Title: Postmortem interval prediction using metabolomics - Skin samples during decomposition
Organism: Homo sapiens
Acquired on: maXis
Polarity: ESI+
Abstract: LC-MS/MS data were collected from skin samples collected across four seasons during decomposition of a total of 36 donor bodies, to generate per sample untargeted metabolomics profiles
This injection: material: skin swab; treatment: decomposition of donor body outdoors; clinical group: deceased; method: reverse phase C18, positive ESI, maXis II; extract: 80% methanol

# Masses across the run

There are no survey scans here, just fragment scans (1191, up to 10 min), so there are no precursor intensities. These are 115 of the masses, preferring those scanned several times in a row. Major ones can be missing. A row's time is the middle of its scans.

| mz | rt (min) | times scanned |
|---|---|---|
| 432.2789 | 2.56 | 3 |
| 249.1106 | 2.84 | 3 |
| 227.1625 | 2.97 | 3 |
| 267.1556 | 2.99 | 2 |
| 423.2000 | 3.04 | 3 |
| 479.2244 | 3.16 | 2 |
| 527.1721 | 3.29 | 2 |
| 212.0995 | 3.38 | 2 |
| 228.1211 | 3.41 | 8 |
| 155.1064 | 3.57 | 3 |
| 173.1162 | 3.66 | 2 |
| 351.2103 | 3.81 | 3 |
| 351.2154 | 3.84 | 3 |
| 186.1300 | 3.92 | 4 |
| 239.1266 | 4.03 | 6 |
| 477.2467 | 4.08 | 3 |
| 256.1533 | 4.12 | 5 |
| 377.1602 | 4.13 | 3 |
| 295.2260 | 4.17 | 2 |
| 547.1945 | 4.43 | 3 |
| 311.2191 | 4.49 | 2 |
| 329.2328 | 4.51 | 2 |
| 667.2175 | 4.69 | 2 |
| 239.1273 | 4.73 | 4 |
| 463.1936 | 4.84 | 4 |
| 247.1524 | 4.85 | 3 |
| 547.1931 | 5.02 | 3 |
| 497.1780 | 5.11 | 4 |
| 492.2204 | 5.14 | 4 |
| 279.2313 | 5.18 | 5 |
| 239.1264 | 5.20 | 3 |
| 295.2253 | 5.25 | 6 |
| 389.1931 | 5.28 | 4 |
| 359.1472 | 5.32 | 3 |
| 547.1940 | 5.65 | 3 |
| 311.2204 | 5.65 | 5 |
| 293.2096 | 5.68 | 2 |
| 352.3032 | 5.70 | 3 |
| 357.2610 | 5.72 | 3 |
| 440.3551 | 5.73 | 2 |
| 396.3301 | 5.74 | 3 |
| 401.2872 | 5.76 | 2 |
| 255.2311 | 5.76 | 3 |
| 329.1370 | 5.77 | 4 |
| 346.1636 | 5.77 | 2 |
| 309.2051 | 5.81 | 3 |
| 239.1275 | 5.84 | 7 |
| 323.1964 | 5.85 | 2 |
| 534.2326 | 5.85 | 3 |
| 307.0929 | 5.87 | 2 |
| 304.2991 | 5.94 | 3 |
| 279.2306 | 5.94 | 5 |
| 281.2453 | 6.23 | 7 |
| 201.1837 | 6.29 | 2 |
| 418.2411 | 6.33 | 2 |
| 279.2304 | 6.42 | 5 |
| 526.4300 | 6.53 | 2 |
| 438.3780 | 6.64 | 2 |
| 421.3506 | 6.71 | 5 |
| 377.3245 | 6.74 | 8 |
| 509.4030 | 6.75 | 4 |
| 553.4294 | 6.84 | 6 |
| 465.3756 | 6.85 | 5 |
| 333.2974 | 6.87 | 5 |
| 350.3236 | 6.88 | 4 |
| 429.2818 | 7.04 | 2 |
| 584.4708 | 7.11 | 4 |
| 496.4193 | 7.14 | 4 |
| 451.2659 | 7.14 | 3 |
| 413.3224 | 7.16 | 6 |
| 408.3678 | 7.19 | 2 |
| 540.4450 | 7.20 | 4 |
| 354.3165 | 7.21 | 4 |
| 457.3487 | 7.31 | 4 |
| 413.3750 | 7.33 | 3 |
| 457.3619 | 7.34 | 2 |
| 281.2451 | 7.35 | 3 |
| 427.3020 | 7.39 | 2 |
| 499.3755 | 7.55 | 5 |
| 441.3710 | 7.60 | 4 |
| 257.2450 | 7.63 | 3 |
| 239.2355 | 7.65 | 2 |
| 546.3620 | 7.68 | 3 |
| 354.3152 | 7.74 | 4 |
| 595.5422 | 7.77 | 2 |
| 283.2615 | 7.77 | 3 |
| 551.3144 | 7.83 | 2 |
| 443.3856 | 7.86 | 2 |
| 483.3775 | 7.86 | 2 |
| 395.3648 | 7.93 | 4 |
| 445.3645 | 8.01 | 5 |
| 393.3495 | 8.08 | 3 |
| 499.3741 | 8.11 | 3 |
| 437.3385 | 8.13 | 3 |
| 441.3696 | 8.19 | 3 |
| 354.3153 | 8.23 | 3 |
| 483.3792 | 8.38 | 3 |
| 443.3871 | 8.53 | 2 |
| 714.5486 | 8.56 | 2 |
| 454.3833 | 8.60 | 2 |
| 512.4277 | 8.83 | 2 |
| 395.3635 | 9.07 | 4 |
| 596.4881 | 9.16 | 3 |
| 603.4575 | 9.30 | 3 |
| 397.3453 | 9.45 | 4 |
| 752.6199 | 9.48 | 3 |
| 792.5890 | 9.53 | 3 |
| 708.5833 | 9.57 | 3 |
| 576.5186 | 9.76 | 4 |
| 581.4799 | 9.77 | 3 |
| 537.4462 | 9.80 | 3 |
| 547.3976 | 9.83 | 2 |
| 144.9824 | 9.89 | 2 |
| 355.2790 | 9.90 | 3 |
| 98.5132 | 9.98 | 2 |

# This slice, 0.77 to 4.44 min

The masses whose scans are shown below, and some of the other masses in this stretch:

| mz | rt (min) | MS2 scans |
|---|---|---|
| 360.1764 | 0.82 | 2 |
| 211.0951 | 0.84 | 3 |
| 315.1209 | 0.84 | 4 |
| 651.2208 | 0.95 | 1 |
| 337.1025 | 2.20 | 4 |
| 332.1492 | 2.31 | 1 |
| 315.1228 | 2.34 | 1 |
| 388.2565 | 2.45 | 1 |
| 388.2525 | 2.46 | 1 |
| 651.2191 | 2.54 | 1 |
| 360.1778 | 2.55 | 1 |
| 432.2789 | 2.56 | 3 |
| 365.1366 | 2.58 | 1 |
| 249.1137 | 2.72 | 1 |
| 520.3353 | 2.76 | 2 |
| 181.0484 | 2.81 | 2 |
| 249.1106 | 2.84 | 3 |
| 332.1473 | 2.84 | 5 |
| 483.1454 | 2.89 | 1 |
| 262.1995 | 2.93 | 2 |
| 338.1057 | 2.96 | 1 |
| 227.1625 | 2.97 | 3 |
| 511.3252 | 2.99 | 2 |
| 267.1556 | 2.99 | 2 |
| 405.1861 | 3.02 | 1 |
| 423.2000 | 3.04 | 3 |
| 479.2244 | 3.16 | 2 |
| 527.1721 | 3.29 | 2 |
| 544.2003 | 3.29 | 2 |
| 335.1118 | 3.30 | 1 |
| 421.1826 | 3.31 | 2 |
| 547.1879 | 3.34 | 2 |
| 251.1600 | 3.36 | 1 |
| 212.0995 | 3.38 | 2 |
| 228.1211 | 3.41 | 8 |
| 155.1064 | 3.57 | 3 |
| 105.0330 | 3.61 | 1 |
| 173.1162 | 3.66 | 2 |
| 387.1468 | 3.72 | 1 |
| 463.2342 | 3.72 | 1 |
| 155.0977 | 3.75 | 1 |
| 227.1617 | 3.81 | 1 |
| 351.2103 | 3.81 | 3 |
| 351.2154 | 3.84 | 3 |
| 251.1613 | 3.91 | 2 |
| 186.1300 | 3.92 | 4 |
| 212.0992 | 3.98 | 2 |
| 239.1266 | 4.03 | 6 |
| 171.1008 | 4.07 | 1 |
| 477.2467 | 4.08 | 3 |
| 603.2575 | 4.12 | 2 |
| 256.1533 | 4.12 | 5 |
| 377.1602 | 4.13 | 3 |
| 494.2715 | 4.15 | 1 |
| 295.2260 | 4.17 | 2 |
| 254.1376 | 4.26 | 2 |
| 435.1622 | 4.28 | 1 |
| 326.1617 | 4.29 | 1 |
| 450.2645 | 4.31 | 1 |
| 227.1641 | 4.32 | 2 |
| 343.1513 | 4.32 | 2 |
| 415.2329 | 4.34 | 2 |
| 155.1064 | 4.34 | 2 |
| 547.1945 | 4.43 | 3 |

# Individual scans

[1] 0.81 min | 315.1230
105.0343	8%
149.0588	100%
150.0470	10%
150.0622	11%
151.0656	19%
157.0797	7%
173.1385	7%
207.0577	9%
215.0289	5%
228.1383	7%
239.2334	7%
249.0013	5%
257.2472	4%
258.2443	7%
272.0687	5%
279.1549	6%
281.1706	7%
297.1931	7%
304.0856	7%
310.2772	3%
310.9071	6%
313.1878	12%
[M+H]+ of C18H18O5, probably Diethylene glycol dibenzoate, O=C(OCCOCCOC(=O)c1ccccc1)c1ccccc1. This scan alone may not settle the call.
Ranked candidates for C18H18O5 [M+H]+:
- Diethylene glycol dibenzoate, O=C(OCCOCCOC(=O)c1ccccc1)c1ccccc1 (0.87)
- not listed (0.13)
Assigned peaks:
- m/z 149.0588 C9H9O2+ (*CCOC(=O)c1ccccc1)
- m/z 105.0343 C7H5O+ benzoyl

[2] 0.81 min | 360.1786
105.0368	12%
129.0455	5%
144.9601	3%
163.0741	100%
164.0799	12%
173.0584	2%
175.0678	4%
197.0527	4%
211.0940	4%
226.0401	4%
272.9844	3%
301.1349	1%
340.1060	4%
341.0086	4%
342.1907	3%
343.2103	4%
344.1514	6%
[M+NH4]+ of C20H22O5; probably Di(propylene glycol) dibenzoate, CC(COCC(C)OC(=O)c1ccccc1)OC(=O)c1ccccc1 or a near isomer. Class: Benzene and substituted derivatives. This scan alone may not settle the call.
Ranked candidates for C20H22O5 [M+NH4]+:
- Di(propylene glycol) dibenzoate, CC(COCC(C)OC(=O)c1ccccc1)OC(=O)c1ccccc1 (0.46)
- 2-(2-benzoyloxypropoxy)propyl benzoate, CC(COC(=O)c1ccccc1)OCC(C)OC(=O)c1ccccc1 (0.19)
- 2-(1-benzoyloxypropan-2-yloxy)propyl benzoate, CC(COC(=O)c1ccccc1)OC(C)COC(=O)c1ccccc1 (0.09)
- 3-(3-benzoyloxypropoxy)propyl benzoate, O=C(OCCCOCCCOC(=O)c1ccccc1)c1ccccc1 (0.08)
- not listed (0.18)
Assigned peaks:
- m/z 344.1514 C19H22NO5+ (CH4 lost)
- m/z 163.0741 C10H11O2+

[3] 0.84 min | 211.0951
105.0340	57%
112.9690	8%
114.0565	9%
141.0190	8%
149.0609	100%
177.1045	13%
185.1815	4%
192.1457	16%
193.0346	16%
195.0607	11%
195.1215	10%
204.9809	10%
Tentatively 2-(2-Hydroxyethoxy)ethyl benzoate, O=C(OCCOCCO)c1ccccc1 (C11H14O4, [M+H]+).
Ranked candidates for C11H14O4 [M+H]+:
- 2-(2-Hydroxyethoxy)ethyl benzoate, O=C(OCCOCCO)c1ccccc1 (0.58)
- not listed (0.42)
Assigned peaks:
- m/z 149.0609 C9H9O2+ (C2H6O2 lost)
- m/z 141.0190 C6H5O4+ (C5H10 lost)
- m/z 105.0340 C7H5O+

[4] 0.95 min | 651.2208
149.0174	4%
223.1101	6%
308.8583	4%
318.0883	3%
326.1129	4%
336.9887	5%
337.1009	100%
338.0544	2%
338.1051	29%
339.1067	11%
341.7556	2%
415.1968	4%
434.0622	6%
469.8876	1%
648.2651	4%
Best ion formula, uncertain: C36H36NaO10+.

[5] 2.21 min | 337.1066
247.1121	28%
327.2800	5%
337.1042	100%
Best ion formula, uncertain: C18H18NaO5+. Another ion of the same compound would help confirm this.

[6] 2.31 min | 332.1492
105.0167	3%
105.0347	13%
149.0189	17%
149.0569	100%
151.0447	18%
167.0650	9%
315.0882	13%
Composition C18H22NO5+; not identified further. This scan alone may not settle the call. Some main peaks are unassigned, so the spectrum may be mixed.

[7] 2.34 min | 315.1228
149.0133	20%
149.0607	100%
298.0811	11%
Best ion formula, uncertain: C18H19O5+.
Ranked candidates for C18H18O5 [M+H]+:
- Diethylene glycol dibenzoate, O=C(OCCOCCOC(=O)c1ccccc1)c1ccccc1 (0.18)
- not listed (0.82)
Assigned peaks:
- m/z 149.0607 C9H9O2+

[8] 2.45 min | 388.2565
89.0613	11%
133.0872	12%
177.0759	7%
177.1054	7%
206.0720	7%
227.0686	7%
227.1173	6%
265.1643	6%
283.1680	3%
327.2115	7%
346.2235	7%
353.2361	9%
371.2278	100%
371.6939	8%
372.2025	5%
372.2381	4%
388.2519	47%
[M+Na]+ of C20H35N3O3, probably CCOC(=O)N1CCCC(N2CCC(C(=O)NC3(C)CCC3)CC2)CC1.
Ranked candidates for C20H35N3O3 [M+Na]+:
- CCOC(=O)N1CCCC(N2CCC(C(=O)NC3(C)CCC3)CC2)CC1 (0.83)
- not listed (0.17)
Assigned peaks:
- m/z 371.2278 C20H32N2NaO3+ (NH3 lost)
- m/z 227.1173 C12H16N2NaO+

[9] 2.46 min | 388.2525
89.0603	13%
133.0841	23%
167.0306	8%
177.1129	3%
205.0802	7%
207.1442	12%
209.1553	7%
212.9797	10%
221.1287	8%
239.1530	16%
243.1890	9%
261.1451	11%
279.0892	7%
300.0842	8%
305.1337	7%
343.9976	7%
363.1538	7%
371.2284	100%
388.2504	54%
Best ion formula, uncertain: C16H38NO9+. Another ion of the same compound would help confirm this.
Assigned peaks:
- m/z 388.2504 precursor
- m/z 371.2284 C16H35O9+ (NH3 lost)
- m/z 209.1553 C13H21O2+
- m/z 89.0603 C4H9O2+

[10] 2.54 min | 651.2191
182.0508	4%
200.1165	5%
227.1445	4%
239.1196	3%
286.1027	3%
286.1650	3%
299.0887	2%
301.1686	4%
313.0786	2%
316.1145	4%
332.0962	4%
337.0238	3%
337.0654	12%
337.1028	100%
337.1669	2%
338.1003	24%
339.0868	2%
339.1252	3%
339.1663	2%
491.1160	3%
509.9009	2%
Composition C36H36NaO10+; not identified further. This scan alone may not settle the call.

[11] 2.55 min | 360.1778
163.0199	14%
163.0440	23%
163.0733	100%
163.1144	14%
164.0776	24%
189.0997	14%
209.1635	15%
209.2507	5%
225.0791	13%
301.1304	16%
Composition C20H26NO5+; not identified further. This scan alone may not settle the call. Some main peaks are unassigned, so the spectrum may be mixed.

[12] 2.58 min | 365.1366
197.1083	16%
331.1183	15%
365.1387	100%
Composition C20H22NaO5+; not identified further. Another ion of the same compound would help confirm this.

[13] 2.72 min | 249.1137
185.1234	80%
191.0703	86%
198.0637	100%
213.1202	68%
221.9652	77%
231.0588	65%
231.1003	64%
Best ion formula, uncertain: C14H17O4+. This scan alone may not settle the call.

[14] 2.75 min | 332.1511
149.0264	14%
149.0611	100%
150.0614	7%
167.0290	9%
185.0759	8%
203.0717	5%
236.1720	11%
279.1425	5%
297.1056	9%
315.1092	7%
Likely formula C18H21NO5 ([M+H]+, ion C18H22NO5+). This scan alone may not settle the call.
Assigned peaks:
- m/z 203.0717 C12H11O3+
- m/z 149.0611 C9H9O2+

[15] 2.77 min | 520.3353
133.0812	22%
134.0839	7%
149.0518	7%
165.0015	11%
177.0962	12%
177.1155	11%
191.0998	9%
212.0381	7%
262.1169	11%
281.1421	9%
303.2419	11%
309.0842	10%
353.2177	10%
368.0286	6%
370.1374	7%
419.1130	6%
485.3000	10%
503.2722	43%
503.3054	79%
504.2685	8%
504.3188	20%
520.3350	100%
Best ion formula, uncertain: C22H50NO12+. This scan alone may not settle the call.

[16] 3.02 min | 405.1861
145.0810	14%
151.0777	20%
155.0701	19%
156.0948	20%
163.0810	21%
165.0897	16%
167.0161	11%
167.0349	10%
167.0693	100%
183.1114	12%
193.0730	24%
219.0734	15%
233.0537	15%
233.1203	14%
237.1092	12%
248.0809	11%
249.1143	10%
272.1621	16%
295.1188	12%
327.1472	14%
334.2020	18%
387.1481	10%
Composition C22H29O7+; not identified further. This scan alone may not settle the call.
Assigned peaks:
- m/z 327.1472 C16H23O7+ (C6H6 lost)
- m/z 295.1188 C15H19O6+
- m/z 249.1143 C14H17O4+
- m/z 167.0693 C9H11O3+
- m/z 167.0349 C8H7O4+
- m/z 165.0897 C10H13O2+
- m/z 155.0701 C8H11O3+

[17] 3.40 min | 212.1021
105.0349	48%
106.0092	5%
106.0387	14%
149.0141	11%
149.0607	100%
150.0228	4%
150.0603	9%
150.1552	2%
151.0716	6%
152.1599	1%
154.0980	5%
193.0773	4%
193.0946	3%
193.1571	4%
Candidate ion formulas, none certain: C9H14N3O3+, score 0.27. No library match.

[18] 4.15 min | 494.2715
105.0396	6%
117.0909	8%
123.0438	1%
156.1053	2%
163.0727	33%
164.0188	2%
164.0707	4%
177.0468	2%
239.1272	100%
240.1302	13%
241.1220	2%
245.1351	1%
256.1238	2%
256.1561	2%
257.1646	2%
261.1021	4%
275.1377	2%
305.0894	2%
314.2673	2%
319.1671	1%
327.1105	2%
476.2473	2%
Likely formula C13H18O4 ([2M+NH4]+, ion C26H40NO8+). Another ion of the same compound would help confirm this.
Assigned peaks:
- m/z 239.1272 C13H19O4+
- m/z 164.0707 C9H10NO2+
- m/z 117.0909 C6H13O2+

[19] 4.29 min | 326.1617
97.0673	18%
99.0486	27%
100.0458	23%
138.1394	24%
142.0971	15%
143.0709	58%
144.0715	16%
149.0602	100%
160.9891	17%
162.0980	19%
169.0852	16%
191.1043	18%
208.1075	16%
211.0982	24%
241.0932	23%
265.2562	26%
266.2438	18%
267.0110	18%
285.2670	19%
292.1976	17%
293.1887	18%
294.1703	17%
Best ion formula, uncertain: C16H24NO6+. Another ion of the same compound would help confirm this.

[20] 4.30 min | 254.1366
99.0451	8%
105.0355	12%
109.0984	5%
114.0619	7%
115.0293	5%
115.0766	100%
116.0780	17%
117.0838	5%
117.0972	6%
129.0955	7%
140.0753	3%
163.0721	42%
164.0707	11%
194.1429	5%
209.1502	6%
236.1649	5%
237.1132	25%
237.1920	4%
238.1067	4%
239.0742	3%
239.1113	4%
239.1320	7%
Best ion formula, uncertain: C13H20NO4+.
Assigned peaks:
- m/z 238.1067 C12H16NO4+ (CH4 lost)
- m/z 237.1132 C13H17O4+ (NH3 lost)
- m/z 164.0707 C9H10NO2+ (C4H10O2 lost)
- m/z 115.0766 C6H11O2+
- m/z 99.0451 C5H7O2+

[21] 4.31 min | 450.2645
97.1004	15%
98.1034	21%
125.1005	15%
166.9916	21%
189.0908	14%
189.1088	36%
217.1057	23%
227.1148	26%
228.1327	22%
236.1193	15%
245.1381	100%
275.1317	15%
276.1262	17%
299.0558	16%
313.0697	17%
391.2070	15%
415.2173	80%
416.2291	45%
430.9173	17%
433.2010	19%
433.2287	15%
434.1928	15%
Best ion formula, uncertain: C21H40NO9+. This scan alone may not settle the call.

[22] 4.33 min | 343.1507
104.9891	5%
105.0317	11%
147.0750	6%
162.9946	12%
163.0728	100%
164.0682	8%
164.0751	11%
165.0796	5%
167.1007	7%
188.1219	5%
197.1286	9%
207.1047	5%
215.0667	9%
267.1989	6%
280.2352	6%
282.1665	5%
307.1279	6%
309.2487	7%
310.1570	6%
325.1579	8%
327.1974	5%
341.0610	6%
Best ion formula, uncertain: C20H23O5+. Some main peaks are unassigned, so the spectrum may be mixed.

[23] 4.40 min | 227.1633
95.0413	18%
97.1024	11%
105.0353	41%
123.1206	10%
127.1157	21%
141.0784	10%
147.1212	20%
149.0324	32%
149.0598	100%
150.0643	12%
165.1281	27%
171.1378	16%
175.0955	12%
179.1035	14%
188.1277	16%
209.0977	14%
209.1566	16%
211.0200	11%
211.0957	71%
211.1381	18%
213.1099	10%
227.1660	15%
Best ion formula, uncertain: C13H23O3+. Some main peaks are unassigned, so the spectrum may be mixed.

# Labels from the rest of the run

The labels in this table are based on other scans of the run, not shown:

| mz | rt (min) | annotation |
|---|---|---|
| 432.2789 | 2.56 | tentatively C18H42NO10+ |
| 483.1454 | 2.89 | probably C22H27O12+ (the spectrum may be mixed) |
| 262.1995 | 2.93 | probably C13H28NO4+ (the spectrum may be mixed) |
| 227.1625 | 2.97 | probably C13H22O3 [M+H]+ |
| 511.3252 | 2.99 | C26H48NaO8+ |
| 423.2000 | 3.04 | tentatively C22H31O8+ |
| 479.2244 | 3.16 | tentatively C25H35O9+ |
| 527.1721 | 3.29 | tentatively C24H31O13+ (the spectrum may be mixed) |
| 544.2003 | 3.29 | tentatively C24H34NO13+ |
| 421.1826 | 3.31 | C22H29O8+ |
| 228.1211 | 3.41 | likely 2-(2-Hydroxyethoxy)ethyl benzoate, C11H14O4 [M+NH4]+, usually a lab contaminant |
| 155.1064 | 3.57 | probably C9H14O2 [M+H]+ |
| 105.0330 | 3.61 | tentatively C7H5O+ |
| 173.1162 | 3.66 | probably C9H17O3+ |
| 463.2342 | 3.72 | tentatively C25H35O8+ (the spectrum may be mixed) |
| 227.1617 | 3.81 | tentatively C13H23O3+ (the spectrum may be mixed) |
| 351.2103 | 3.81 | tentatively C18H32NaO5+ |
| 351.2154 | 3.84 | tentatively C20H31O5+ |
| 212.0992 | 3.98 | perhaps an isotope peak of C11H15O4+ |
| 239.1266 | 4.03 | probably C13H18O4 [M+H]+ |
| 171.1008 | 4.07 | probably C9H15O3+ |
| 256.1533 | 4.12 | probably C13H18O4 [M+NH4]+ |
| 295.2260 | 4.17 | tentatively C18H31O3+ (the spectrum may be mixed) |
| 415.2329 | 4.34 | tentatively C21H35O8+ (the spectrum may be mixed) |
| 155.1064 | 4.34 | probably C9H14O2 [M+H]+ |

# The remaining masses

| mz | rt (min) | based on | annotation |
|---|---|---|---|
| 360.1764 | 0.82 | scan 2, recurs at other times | likely Di(propylene glycol) dibenzoate or an isomer, C20H22O5 [M+NH4]+, usually a lab contaminant (perhaps background, or a peak's tail) |
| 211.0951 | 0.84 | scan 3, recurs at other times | tentatively 2-(2-Hydroxyethoxy)ethyl benzoate, C11H14O4 [M+H]+, usually a lab contaminant (perhaps background, or a peak's tail) |
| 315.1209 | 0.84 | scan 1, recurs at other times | likely Diethylene glycol dibenzoate, C18H18O5 [M+H]+, usually a lab contaminant (perhaps background, or a peak's tail) |
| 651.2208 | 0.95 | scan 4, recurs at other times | tentatively C36H36NaO10+ (perhaps background, or a peak's tail) |
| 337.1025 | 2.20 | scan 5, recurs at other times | tentatively C18H18NaO5+ (perhaps background, or a peak's tail) |
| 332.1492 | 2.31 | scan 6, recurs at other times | probably C18H22NO5+ (the spectrum may be mixed) (perhaps background, or a peak's tail) |
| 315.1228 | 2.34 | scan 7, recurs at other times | tentatively C18H19O5+ (perhaps background, or a peak's tail) |
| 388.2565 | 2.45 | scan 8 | likely CCOC(=O)N1CCCC(N2CCC(C(=O)NC3(C)CCC3)CC2)CC1, C20H35N3O3 [M+Na]+ |
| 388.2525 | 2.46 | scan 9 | tentatively C16H38NO9+ |
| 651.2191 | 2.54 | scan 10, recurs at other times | probably C36H36NaO10+ (perhaps background, or a peak's tail) |
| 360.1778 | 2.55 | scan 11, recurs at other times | probably C20H26NO5+ (the spectrum may be mixed) (perhaps background, or a peak's tail) |
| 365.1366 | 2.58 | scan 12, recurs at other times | probably C20H22NaO5+ (perhaps background, or a peak's tail) |
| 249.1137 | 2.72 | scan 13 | tentatively C14H17O4+ |
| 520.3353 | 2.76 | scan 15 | tentatively C22H50NO12+ |
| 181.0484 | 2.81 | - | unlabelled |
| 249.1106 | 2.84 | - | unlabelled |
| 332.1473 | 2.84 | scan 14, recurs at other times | probably C18H21NO5 [M+H]+ (perhaps background, or a peak's tail) |
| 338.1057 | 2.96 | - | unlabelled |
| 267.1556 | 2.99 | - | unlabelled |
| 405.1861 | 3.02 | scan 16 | probably C22H29O7+ |
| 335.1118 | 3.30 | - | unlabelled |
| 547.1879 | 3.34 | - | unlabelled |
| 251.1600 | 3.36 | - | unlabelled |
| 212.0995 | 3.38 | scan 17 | unlabelled |
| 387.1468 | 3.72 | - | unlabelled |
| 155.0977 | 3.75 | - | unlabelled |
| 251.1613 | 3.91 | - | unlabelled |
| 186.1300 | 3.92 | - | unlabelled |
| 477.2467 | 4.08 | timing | probably [2M+H]+ of the molecule that gives 239.1266 (C13H18O4) |
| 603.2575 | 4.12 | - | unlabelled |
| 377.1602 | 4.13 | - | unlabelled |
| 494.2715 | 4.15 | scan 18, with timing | probably [2M+NH4]+ of the molecule that gives 256.1533 (C13H18O4) |
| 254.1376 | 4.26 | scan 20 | tentatively C13H20NO4+ |
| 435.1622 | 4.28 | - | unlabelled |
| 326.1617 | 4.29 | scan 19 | tentatively C16H24NO6+ |
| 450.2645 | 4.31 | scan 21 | tentatively C21H40NO9+ |
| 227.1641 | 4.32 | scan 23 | tentatively C13H23O3+ (the spectrum may be mixed) |
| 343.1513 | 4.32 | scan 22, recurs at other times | tentatively C20H23O5+ (the spectrum may be mixed) (perhaps background, or a peak's tail) |
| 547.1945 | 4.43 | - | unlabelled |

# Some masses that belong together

- At 4.03 min, 2 masses probably come from one molecule, C13H18O4: 239.1266 [M+H]+ and 477.2467 [2M+H]+.
- At 4.12 min, 2 masses probably come from one molecule, C13H18O4: 256.1533 [M+NH4]+ and 494.2715 [2M+NH4]+.